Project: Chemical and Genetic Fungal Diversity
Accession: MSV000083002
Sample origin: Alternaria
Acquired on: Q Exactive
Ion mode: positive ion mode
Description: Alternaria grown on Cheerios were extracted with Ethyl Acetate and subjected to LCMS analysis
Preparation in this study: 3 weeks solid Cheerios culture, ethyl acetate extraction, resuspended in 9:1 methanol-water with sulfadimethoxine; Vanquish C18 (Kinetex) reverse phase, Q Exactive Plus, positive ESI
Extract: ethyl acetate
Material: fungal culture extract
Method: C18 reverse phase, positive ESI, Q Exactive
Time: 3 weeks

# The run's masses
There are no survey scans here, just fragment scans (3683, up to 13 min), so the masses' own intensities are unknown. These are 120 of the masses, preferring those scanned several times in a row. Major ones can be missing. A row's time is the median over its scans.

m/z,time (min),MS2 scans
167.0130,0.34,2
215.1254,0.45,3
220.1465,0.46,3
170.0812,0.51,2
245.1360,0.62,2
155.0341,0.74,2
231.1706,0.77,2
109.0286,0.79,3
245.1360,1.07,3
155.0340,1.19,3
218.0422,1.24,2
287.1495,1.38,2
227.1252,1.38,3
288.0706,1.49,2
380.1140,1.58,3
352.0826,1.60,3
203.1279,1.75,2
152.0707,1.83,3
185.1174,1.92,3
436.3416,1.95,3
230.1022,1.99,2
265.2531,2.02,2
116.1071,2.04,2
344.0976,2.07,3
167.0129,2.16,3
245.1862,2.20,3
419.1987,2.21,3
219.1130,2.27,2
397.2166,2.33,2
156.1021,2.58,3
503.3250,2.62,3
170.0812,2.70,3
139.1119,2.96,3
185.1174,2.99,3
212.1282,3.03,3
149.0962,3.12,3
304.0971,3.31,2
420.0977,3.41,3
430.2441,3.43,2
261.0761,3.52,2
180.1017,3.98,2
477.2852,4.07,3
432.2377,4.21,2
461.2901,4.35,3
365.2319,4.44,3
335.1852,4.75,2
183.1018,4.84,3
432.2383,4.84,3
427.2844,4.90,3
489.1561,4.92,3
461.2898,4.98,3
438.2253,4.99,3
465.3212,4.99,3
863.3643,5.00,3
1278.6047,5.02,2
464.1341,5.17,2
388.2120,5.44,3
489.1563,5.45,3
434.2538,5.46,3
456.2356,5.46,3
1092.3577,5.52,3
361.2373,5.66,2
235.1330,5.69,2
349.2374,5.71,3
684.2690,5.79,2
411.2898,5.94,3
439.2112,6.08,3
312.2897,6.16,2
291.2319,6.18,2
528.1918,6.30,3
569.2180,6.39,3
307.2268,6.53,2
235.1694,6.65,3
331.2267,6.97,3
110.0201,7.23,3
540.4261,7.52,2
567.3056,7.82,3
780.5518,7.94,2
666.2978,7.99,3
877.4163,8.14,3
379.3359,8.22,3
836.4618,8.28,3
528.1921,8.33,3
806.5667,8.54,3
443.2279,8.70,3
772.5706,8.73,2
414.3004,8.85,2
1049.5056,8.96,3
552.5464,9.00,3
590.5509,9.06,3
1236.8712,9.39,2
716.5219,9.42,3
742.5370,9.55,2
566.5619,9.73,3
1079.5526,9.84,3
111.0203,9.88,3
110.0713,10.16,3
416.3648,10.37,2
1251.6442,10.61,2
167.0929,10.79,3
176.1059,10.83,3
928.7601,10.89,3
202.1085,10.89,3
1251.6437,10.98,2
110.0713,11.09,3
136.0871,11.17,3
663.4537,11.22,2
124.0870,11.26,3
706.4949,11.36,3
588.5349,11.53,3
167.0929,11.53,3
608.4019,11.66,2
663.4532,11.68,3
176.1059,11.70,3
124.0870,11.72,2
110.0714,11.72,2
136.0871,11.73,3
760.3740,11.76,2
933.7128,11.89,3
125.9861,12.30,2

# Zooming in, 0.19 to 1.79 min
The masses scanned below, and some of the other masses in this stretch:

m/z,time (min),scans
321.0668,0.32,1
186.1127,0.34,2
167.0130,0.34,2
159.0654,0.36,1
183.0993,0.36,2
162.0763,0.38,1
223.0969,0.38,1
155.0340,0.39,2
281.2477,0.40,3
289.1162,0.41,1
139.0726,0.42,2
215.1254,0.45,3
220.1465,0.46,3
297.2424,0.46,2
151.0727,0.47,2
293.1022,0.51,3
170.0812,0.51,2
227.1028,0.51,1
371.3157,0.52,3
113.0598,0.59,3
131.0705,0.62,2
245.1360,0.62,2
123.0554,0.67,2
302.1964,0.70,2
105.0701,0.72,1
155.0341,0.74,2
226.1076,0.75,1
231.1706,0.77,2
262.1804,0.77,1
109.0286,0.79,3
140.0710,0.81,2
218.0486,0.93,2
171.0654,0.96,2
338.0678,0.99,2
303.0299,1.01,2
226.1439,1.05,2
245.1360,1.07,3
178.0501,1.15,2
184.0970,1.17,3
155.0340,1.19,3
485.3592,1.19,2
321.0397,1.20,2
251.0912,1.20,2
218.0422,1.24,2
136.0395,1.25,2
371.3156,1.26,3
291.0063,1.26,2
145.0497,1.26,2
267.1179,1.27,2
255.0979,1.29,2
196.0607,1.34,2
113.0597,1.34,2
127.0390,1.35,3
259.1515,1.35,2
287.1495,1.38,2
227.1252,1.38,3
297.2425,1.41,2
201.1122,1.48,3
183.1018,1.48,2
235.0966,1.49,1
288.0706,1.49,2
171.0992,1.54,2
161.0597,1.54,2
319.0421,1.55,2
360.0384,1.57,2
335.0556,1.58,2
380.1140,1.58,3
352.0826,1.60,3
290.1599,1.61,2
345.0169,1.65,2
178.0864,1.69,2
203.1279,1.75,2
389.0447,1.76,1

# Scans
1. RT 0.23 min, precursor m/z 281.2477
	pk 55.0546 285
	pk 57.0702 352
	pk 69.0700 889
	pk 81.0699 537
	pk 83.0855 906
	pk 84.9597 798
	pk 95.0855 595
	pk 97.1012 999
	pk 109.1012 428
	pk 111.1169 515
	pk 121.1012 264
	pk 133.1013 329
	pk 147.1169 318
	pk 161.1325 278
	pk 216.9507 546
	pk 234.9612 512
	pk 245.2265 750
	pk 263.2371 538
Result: The ion is C18H33O2+. (p = 1.00). Class: Fatty Acyls.
Peaks: 55.0546 C4H7+ | 57.0702 C4H9+ | 69.0700 C5H9+ | 81.0699 C6H9+ | 83.0855 C6H11+ | 95.0855 C7H11+ | 97.1012 C7H13+ | 109.1012 C8H13+ | 111.1169 C8H15+ | 121.1012 C9H13+ | 133.1013 C10H13+ | 147.1169 C11H15+ | 245.2265 C18H29+ | 263.2371 C18H31O+

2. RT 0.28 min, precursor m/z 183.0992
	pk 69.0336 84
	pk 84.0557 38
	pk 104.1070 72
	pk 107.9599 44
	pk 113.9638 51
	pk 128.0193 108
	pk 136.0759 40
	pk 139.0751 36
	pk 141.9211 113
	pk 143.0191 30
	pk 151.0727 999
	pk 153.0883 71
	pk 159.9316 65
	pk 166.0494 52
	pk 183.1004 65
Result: The ion is C6H11N6O+. Possibly formed in the source. (p = 0.95)

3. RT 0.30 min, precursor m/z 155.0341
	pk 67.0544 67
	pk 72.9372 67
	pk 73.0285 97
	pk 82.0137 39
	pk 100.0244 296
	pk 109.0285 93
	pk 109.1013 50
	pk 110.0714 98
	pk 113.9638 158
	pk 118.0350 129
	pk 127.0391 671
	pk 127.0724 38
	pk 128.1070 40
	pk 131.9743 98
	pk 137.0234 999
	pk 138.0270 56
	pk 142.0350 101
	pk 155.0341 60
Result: Likely formula C7H6O4 ([M+H]+, ion C7H7O4+). (p = 0.97).
Peaks: 67.0544 C5H7+ | 73.0285 C3H5O2+ | 109.0285 C6H5O2+ | 127.0391 C6H7O3+ | 137.0234 C7H5O3+ | 155.0341 C7H7O4+ precursor

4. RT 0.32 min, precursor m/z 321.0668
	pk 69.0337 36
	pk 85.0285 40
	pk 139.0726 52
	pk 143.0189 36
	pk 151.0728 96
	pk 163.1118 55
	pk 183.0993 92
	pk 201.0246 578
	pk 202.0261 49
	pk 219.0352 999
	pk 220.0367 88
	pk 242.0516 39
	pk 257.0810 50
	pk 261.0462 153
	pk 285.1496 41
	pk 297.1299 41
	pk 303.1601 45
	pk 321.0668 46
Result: Losses from the precursor: C2H4O2 to 261.0462. Candidate ion formulas, none certain: C16H14N2NaO2S+, score 0.12. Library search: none.

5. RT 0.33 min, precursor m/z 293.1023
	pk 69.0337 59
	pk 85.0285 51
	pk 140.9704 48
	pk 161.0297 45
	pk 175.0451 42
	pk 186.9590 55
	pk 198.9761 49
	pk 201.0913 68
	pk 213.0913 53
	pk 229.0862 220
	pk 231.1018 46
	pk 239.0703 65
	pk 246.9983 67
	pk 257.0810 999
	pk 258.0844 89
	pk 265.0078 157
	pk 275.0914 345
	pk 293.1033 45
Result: C15H16O6, [M+H]+: Altenuene or an isomer (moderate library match). COc1cc(O)c2c(c1)C1=CC(O)C(O)CC1(C)OC2=O.
Peaks: 69.0337 C4H5O+ | 201.0913 C13H13O2+ | 213.0913 C14H13O2+ | 229.0862 C14H13O3+ | 231.1018 C14H15O3+ | 239.0703 C15H11O3+ | 257.0810 C15H13O4+ | 275.0914 C15H15O5+ | 293.1033 C15H17O6+ precursor

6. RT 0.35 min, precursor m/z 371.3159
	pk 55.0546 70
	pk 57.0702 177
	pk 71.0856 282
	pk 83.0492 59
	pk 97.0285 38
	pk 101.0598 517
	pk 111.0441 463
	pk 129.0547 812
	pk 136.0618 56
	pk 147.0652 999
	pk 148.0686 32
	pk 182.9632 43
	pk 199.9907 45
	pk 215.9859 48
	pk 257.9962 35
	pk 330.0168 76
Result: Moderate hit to Di(2-ethylhexyl) adipate, CCCCC(CC)COC(=O)CCCCC(=O)OCC(CC)CCCC; C22H42O4 as [M+H]+. The formula is firmer than the structure.
Peaks: 55.0546 C4H7+ | 57.0702 C4H9+ | 71.0856 C5H11+ | 83.0492 C5H7O+ | 101.0598 C5H9O2+ | 111.0441 C6H7O2+ | 129.0547 C6H9O3+ | 147.0652 C6H11O4+

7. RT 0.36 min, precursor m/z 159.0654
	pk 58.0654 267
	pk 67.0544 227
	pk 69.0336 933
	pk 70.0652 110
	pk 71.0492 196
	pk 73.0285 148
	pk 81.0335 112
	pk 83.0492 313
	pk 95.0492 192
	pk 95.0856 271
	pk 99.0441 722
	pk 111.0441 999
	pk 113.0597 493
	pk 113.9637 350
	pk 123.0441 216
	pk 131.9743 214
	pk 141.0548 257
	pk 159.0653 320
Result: The ion is best explained as C7H11O4+.
Peaks: 67.0544 C5H7+ | 69.0336 C4H5O+ | 71.0492 C4H7O+ | 73.0285 C3H5O2+ | 81.0335 C5H5O+ | 83.0492 C5H7O+ | 95.0492 C6H7O+ | 99.0441 C5H7O2+ | 111.0441 C6H7O2+ | 113.0597 C6H9O2+ | 123.0441 C7H7O2+ | 141.0548 C7H9O3+ | 159.0653 C7H11O4+ precursor

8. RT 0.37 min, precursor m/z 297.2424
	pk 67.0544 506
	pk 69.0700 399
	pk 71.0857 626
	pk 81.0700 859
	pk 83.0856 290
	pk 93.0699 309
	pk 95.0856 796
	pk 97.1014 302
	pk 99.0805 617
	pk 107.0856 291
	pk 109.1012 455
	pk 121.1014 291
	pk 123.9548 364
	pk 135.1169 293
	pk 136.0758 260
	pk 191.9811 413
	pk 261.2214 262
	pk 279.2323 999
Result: The ion is C18H33O3+. (p = 1.00).
Peaks: 67.0544 C5H7+ | 69.0700 C5H9+ | 71.0857 C5H11+ | 81.0700 C6H9+ | 83.0856 C6H11+ | 93.0699 C7H9+ | 95.0856 C7H11+ | 97.1014 C7H13+ | 99.0805 C6H11O+ | 107.0856 C8H11+ | 109.1012 C8H13+ | 121.1014 C9H13+ | 135.1169 C10H15+ | 261.2214 C18H29O+ | 279.2323 C18H31O2+

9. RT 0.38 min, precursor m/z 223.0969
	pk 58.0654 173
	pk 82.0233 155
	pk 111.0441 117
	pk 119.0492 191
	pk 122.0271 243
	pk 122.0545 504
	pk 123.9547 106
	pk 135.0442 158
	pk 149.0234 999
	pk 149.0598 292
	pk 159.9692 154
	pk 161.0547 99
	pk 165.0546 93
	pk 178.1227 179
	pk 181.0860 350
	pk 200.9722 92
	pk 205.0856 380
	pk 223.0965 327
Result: Likely formula C12H14O4 ([M+H]+, ion C12H15O4+). (p = 0.99).
Peaks: 111.0441 C6H7O2+ | 119.0492 C8H7O+ | 135.0442 C8H7O2+ | 149.0234 C8H5O3+ | 149.0598 C9H9O2+ | 165.0546 C9H9O3+ | 181.0860 C10H13O3+ | 205.0856 C12H13O3+ | 223.0965 C12H15O4+ precursor

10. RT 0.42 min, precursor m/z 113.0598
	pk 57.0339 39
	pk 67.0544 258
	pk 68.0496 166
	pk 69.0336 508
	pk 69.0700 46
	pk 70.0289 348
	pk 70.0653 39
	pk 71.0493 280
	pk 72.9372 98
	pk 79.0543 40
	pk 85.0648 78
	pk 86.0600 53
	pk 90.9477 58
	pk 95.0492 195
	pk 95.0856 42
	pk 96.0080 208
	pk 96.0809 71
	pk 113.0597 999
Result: The ion is C6H9O2+. (p = 1.00).
Peaks: 57.0339 C3H5O+ | 67.0544 C5H7+ | 69.0336 C4H5O+ | 69.0700 C5H9+ | 71.0493 C4H7O+ | 85.0648 C5H9O+ | 95.0492 C6H7O+ | 113.0597 C6H9O2+ precursor
Possible structures for C6H10O3 [M+H-H2O]+ (probability): (Hydroxyethyl)methacrylate, C=C(C)C(=O)OCCO: 0.14 | none of these: 0.86

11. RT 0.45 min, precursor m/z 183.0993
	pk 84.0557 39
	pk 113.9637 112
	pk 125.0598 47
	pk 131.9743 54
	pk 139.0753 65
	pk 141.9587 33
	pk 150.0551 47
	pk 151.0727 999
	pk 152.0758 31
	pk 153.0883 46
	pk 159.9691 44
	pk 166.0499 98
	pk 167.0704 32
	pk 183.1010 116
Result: The ion is C6H11N6O+. Possibly formed in the source. (p = 0.94)

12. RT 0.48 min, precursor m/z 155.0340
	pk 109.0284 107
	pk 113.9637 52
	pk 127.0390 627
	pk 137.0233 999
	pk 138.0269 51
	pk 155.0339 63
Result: Likely formula C7H6O4 ([M+H]+, ion C7H7O4+). (p = 0.99).
Peaks: 109.0284 C6H5O2+ | 127.0390 C6H7O3+ | 137.0233 C7H5O3+ | 155.0339 C7H7O4+ precursor
Possible structures for C7H6O4 [M+H]+ (probability): Xylaric acid, O=C(O)Cc1coccc1=O: 0.13 | none of these: 0.87

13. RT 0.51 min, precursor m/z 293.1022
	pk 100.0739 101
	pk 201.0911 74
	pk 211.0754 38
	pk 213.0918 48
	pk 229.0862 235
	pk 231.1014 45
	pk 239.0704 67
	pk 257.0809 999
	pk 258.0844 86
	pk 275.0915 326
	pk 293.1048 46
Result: [M+H]+ of C15H16O6: Altenuene, COc1cc(O)c2c(c1)C1=CC(O)C(O)CC1(C)OC2=O. (p = 0.92).
Peaks: 201.0911 C13H13O2+ | 213.0918 C14H13O2+ | 229.0862 C14H13O3+ | 231.1014 C14H15O3+ | 239.0704 C15H11O3+ | 257.0809 C15H13O4+ | 275.0915 C15H15O5+ | 293.1048 C15H17O6+ precursor
Possible structures for C15H16O6 [M+H]+ (probability): Altenuene, COc1cc(O)c2c(c1)C1=CC(O)C(O)CC1(C)OC2=O: 0.92 | none of these: 0.08

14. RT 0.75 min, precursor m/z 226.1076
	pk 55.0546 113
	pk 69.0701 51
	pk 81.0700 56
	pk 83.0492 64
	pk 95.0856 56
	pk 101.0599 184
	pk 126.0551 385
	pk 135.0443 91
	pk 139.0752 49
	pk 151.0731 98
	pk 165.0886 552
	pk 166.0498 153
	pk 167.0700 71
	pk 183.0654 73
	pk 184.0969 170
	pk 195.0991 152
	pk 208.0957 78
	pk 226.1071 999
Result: Likely formula C11H15NO4 ([M+H]+, ion C11H16NO4+). (p = 0.79).
Peaks: 55.0546 C4H7+ | 69.0701 C5H9+ | 81.0700 C6H9+ | 83.0492 C5H7O+ | 95.0856 C7H11+ | 101.0599 C5H9O2+ | 126.0551 C6H8NO2+ | 135.0443 C8H7O2+ | 139.0752 C8H11O2+ | 166.0498 C8H8NO3+ | 167.0700 C9H11O3+ | 183.0654 C9H11O4+ | 184.0969 C9H14NO3+ | 226.1071 C11H16NO4+ precursor

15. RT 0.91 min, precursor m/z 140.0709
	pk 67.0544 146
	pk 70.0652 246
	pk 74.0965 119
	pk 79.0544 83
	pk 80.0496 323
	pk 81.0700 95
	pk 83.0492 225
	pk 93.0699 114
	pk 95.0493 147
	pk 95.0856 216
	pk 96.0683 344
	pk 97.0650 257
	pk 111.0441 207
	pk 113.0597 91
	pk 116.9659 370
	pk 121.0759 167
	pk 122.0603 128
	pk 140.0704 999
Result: Likely formula C7H9NO2 ([M+H]+, ion C7H10NO2+). (p = 0.85).
Peaks: 67.0544 C5H7+ | 70.0652 C4H8N+ | 79.0544 C6H7+ | 80.0496 C5H6N+ | 81.0700 C6H9+ | 83.0492 C5H7O+ | 95.0493 C6H7O+ | 97.0650 C6H9O+ | 111.0441 C6H7O2+ | 113.0597 C6H9O2+ | 122.0603 C7H8NO+ | 140.0704 C7H10NO2+ precursor

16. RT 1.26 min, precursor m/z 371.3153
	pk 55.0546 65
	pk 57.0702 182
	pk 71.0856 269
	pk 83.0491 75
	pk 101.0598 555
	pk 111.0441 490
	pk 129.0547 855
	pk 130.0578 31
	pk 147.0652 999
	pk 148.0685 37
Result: [M+H]+, C22H42O4, CCCCC(CC)COC(=O)CCCCC(=O)OCC(CC)CCCC, Di(2-ethylhexyl) adipate [level 2]. Compound class: Lipids and lipid-like molecules > Fatty Acyls.
Peaks: 55.0546 C4H7+ | 57.0702 C4H9+ (piece *CCCC) | 71.0856 C5H11+ | 83.0491 C5H7O+ | 101.0598 C5H9O2+ | 111.0441 C6H7O2+ | 129.0547 C6H9O3+ | 147.0652 C6H11O4+

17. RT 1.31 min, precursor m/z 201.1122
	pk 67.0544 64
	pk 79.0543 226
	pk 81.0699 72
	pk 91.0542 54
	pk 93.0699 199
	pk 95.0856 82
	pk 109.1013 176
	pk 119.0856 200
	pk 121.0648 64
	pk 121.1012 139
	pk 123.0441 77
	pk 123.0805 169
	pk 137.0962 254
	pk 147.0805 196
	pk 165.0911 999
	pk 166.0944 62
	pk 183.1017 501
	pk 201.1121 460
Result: Likely formula C10H16O4 ([M+H]+, ion C10H17O4+). (p = 0.92).
Peaks: 67.0544 C5H7+ | 79.0543 C6H7+ | 81.0699 C6H9+ | 91.0542 C7H7+ | 93.0699 C7H9+ | 95.0856 C7H11+ | 109.1013 C8H13+ | 119.0856 C9H11+ | 121.0648 C8H9O+ | 121.1012 C9H13+ | 123.0441 C7H7O2+ | 123.0805 C8H11O+ | 137.0962 C9H13O+ | 147.0805 C10H11O+ | 165.0911 C10H13O2+ | 183.1017 C10H15O3+ | 201.1121 C10H17O4+ precursor

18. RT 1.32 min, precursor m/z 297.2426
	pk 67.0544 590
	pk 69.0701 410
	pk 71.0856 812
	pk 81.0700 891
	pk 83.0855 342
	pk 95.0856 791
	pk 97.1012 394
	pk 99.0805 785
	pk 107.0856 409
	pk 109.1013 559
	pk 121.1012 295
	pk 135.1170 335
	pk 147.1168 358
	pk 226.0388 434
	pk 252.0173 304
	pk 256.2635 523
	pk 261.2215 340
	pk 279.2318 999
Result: The ion is C18H33O3+. (p = 1.00).
Peaks: 67.0544 C5H7+ | 69.0701 C5H9+ | 71.0856 C5H11+ | 81.0700 C6H9+ | 83.0855 C6H11+ | 95.0856 C7H11+ | 97.1012 C7H13+ | 99.0805 C6H11O+ | 107.0856 C8H11+ | 109.1013 C8H13+ | 121.1012 C9H13+ | 135.1170 C10H15+ | 147.1168 C11H15+ | 261.2215 C18H29O+ | 279.2318 C18H31O2+

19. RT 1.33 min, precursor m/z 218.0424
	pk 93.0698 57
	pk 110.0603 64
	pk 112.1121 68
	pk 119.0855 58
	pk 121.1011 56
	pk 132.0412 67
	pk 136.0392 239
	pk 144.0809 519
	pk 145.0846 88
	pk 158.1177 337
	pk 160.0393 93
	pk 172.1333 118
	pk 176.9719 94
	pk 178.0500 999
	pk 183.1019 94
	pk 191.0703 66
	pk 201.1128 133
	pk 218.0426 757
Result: Likely formula C9H9NO4 ([M+Na]+, ion C9H9NNaO4+). (p = 0.98).
Peaks: 93.0698 C7H9+ | 110.0603 C6H8NO+ | 132.0412 C6H7NNaO+ | 136.0392 C7H6NO2+ | 160.0393 C9H6NO2+ | 178.0500 C9H8NO3+ | 218.0426 C9H9NNaO4+ precursor
Possible structures for C9H9NO4 [M+Na]+ (probability): N-Acetyl Mesalazine, CC(=O)Nc1ccc(O)c(C(=O)O)c1: 0.06 | 3-Acetamido-4-hydroxybenzoic acid, CC(=O)Nc1cc(C(=O)O)ccc1O: 0.05 | 4-acetamido-3-hydroxybenzoic acid, CC(=O)Nc1ccc(C(=O)O)cc1O: 0.03 | none of these: 0.86

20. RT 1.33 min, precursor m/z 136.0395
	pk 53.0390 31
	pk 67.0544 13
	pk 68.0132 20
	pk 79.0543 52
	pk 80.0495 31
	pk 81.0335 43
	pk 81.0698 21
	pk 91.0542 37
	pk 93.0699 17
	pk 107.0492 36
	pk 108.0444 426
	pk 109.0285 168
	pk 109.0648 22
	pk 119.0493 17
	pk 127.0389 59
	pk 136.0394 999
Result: The ion is C7H6NO2+. (p = 0.98).
Peaks: 53.0390 C4H5+ | 68.0132 C3H2NO+ | 80.0495 C5H6N+ | 81.0335 C5H5O+ | 108.0444 C6H6NO+ | 109.0285 C6H5O2+ | 136.0394 C7H6NO2+ precursor

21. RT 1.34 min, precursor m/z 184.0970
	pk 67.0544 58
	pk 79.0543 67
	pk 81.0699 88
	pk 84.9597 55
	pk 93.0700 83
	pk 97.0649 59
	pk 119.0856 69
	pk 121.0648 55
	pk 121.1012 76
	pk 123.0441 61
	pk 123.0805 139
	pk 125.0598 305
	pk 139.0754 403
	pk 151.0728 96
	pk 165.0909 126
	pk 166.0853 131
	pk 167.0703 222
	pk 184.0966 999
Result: Likely formula C9H13NO3 ([M+H]+, ion C9H14NO3+). (p = 0.92).
Peaks: 67.0544 C5H7+ | 79.0543 C6H7+ | 81.0699 C6H9+ | 93.0700 C7H9+ | 97.0649 C6H9O+ | 121.0648 C8H9O+ | 123.0441 C7H7O2+ | 123.0805 C8H11O+ | 125.0598 C7H9O2+ | 139.0754 C8H11O2+ | 167.0703 C9H11O3+ | 184.0966 C9H14NO3+ precursor
Possible structures for C9H13NO3 [M+H]+ (probability): 3-Aipta, CC(=O)C1=C(O)C(C(C)C)NC1=O: 0.20 | none of these: 0.80

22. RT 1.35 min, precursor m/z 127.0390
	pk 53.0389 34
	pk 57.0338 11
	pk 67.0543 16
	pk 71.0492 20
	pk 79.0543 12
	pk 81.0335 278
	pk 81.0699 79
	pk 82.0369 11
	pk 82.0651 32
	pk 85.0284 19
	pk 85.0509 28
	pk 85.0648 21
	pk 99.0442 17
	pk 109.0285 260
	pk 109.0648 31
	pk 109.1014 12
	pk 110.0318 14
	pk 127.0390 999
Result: The ion is C6H7O3+. (p = 1.00).
Peaks: 53.0389 C4H5+ | 71.0492 C4H7O+ | 81.0335 C5H5O+ | 85.0284 C4H5O2+ | 99.0442 C5H7O2+ | 109.0285 C6H5O2+ | 127.0390 C6H7O3+ precursor

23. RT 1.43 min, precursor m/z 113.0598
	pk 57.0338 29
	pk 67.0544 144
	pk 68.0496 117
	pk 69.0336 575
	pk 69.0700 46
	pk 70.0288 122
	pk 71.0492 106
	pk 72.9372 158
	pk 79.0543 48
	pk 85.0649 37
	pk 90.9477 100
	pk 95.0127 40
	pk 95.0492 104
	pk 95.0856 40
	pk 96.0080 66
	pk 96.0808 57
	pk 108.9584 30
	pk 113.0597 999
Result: The ion is C6H9O2+. (p = 1.00).
Peaks: 57.0338 C3H5O+ | 67.0544 C5H7+ | 69.0336 C4H5O+ | 69.0700 C5H9+ | 71.0492 C4H7O+ | 85.0649 C5H9O+ | 95.0492 C6H7O+ | 113.0597 C6H9O2+ precursor
Possible structures for C6H10O3 [M+H-H2O]+ (probability): (Hydroxyethyl)methacrylate, C=C(C)C(=O)OCCO: 0.14 | none of these: 0.86

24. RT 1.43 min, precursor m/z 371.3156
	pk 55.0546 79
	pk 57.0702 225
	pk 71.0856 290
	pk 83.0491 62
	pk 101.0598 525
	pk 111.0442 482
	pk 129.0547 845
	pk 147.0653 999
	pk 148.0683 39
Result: Level 2: Di(2-ethylhexyl) adipate | C22H42O4 | [M+H]+ | C(C)CCC(CC)COC(=O)CCCCC(=O)OCC(CC)CCCC.
Peaks: 55.0546 C4H7+ | 57.0702 C4H9+ (piece *CCCC) | 71.0856 C5H11+ | 83.0491 C5H7O+ | 101.0598 C5H9O2+ | 111.0442 C6H7O2+ | 129.0547 C6H9O3+ | 147.0653 C6H11O4+

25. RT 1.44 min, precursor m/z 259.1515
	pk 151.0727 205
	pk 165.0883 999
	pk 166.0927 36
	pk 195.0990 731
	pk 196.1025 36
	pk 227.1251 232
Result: Likely formula C9H18N6O3 ([M+H]+, ion C9H19N6O3+). (p = 0.97). Class: Triazines.
Peaks: 165.0883 C6H9N6+ | 195.0990 C7H11N6O+ | 227.1251 C8H15N6O2+
Possible structures for C9H18N6O3 [M+H]+ (probability): COCNc1nc(NCOC)nc(NCOC)n1: 0.45 | COCNc1nc(N)nc(N(COC)COC)n1: 0.24 | none of these: 0.31

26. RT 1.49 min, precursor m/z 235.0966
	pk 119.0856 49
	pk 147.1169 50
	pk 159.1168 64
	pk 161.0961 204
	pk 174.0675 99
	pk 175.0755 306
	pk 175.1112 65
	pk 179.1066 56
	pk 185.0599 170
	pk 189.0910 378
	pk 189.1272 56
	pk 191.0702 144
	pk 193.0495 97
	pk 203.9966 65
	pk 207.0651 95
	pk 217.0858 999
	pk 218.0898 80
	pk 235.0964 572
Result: Likely formula C13H14O4 ([M+H]+, ion C13H15O4+). (p = 0.83).
Peaks: 119.0856 C9H11+ | 147.1169 C11H15+ | 161.0961 C11H13O+ | 175.0755 C11H11O2+ | 179.1066 C11H15O2+ | 185.0599 C12H9O2+ | 189.0910 C12H13O2+ | 191.0702 C11H11O3+ | 193.0495 C10H9O4+ | 207.0651 C11H11O4+ | 217.0858 C13H13O3+ | 235.0964 C13H15O4+ precursor

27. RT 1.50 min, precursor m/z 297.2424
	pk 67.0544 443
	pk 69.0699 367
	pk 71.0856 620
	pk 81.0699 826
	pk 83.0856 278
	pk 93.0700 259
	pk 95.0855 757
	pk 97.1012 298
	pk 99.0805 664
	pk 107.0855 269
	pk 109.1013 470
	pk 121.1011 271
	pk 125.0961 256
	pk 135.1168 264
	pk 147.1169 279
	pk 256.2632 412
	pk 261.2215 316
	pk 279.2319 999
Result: The ion is C18H33O3+. (p = 1.00).
Peaks: 67.0544 C5H7+ | 69.0699 C5H9+ | 71.0856 C5H11+ | 81.0699 C6H9+ | 83.0856 C6H11+ | 93.0700 C7H9+ | 95.0855 C7H11+ | 97.1012 C7H13+ | 99.0805 C6H11O+ | 107.0855 C8H11+ | 109.1013 C8H13+ | 121.1011 C9H13+ | 125.0961 C8H13O+ | 135.1168 C10H15+ | 147.1169 C11H15+ | 261.2215 C18H29O+ | 279.2319 C18H31O2+

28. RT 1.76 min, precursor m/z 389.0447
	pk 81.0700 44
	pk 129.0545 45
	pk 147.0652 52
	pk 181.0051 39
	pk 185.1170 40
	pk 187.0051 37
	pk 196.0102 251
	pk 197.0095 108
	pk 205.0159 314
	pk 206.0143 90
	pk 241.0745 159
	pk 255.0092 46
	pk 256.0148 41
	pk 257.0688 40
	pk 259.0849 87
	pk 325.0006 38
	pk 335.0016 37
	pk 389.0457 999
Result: Fragments with one fitting formula: 147.0652 C6H11O4+, 129.0545 C6H9O3+, 81.0700 C6H9+. No confident formula. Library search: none.

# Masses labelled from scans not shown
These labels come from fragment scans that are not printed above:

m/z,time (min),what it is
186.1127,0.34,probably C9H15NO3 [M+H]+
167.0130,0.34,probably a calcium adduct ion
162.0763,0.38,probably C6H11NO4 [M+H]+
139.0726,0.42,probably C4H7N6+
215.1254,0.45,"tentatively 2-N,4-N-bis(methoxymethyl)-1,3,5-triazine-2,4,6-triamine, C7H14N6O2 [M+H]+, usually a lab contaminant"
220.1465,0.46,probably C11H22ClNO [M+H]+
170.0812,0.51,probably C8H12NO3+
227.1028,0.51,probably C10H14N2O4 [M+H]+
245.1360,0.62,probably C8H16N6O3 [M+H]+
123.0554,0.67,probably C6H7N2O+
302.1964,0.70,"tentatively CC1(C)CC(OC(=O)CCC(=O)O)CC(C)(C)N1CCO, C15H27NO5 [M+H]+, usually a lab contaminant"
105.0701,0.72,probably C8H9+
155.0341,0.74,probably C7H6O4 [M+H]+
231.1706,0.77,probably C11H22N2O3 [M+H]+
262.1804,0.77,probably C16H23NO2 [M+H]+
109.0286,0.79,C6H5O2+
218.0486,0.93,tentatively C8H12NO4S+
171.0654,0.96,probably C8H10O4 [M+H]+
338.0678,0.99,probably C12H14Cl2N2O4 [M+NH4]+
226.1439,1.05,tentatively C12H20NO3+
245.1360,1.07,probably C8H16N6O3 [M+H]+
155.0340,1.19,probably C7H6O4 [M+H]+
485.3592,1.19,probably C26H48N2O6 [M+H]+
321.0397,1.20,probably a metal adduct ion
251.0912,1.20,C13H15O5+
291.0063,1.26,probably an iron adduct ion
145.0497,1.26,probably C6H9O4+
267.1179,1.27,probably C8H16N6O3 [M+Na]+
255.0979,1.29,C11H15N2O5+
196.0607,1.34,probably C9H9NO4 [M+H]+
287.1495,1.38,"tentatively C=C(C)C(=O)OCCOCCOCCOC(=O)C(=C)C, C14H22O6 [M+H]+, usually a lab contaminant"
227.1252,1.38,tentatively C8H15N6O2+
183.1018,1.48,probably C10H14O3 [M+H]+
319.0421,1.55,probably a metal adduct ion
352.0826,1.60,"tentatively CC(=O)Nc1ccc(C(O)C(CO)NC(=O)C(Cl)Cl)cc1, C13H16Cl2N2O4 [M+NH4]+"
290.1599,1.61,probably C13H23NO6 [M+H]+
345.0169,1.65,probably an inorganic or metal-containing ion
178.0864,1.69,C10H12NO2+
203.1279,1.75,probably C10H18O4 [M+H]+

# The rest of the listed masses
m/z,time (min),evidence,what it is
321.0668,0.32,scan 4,unassigned
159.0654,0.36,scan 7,C7H11O4+
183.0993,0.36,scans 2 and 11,probably C6H11N6O+
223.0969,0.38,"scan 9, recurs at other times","probably C12H14O4 [M+H]+ (perhaps background, or a peak's tail)"
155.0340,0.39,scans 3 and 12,probably C7H6O4 [M+H]+
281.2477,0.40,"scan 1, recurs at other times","C18H33O2+ (perhaps background, or a peak's tail)"
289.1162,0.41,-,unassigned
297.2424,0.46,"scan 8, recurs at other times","C18H33O3+ (perhaps background, or a peak's tail)"
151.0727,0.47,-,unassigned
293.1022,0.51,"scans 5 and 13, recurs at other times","Altenuene, C15H16O6 [M+H]+ (perhaps background, or a peak's tail)"
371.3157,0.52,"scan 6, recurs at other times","tentatively Di(2-ethylhexyl) adipate or an isomer, C22H42O4 [M+H]+, usually a lab contaminant (perhaps background, or a peak's tail)"
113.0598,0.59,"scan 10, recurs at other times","C6H9O2+ (perhaps background, or a peak's tail)"
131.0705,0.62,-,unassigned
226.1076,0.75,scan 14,probably C11H15NO4 [M+H]+
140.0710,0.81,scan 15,probably C7H9NO2 [M+H]+
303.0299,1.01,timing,probably [M+H-H2O]+ of the molecule that gives 338.0678 (C12H14Cl2N2O4)
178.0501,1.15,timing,probably [M+H-H2O]+ of the molecule that gives 218.0422 (C9H9NO4)
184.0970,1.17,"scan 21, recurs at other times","probably C9H13NO3 [M+H]+ (perhaps background, or a peak's tail)"
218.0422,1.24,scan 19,probably C9H9NO4 [M+Na]+
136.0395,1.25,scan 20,C7H6NO2+
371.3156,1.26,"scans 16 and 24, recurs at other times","putatively Di(2-ethylhexyl) adipate, C22H42O4 [M+H]+, usually a lab contaminant (perhaps background, or a peak's tail)"
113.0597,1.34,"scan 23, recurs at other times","C6H9O2+ (perhaps background, or a peak's tail)"
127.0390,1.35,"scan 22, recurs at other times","C6H7O3+ (perhaps background, or a peak's tail)"
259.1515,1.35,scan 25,probably C9H18N6O3 [M+H]+
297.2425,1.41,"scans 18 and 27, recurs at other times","C18H33O3+ (perhaps background, or a peak's tail)"
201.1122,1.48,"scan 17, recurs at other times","probably C10H16O4 [M+H]+ (perhaps background, or a peak's tail)"
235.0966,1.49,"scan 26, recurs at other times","probably C13H14O4 [M+H]+ (perhaps background, or a peak's tail)"
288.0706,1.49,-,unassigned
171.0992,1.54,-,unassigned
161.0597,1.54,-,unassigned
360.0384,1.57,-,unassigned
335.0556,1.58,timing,probably [M+H]+ of the molecule that gives 352.0826 (tentatively CC(=O)Nc1ccc(C(O)C(CO)NC(=O)C(Cl)Cl)cc1)
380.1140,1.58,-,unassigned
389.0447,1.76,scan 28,unassigned

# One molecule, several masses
- At 0.99 min, 2 masses probably come from one molecule, C12H14Cl2N2O4: 338.0678 [M+NH4]+ and 303.0299 [M+H-H2O]+.
- At 1.24 min, 2 masses probably come from one molecule, C9H9NO4: 218.0422 [M+Na]+ and 178.0501 [M+H-H2O]+.
- At 1.60 min, 2 masses probably come from one molecule, tentatively CC(=O)Nc1ccc(C(O)C(CO)NC(=O)C(Cl)Cl)cc1 (C13H16Cl2N2O4): 352.0826 [M+NH4]+ and 335.0556 [M+H]+.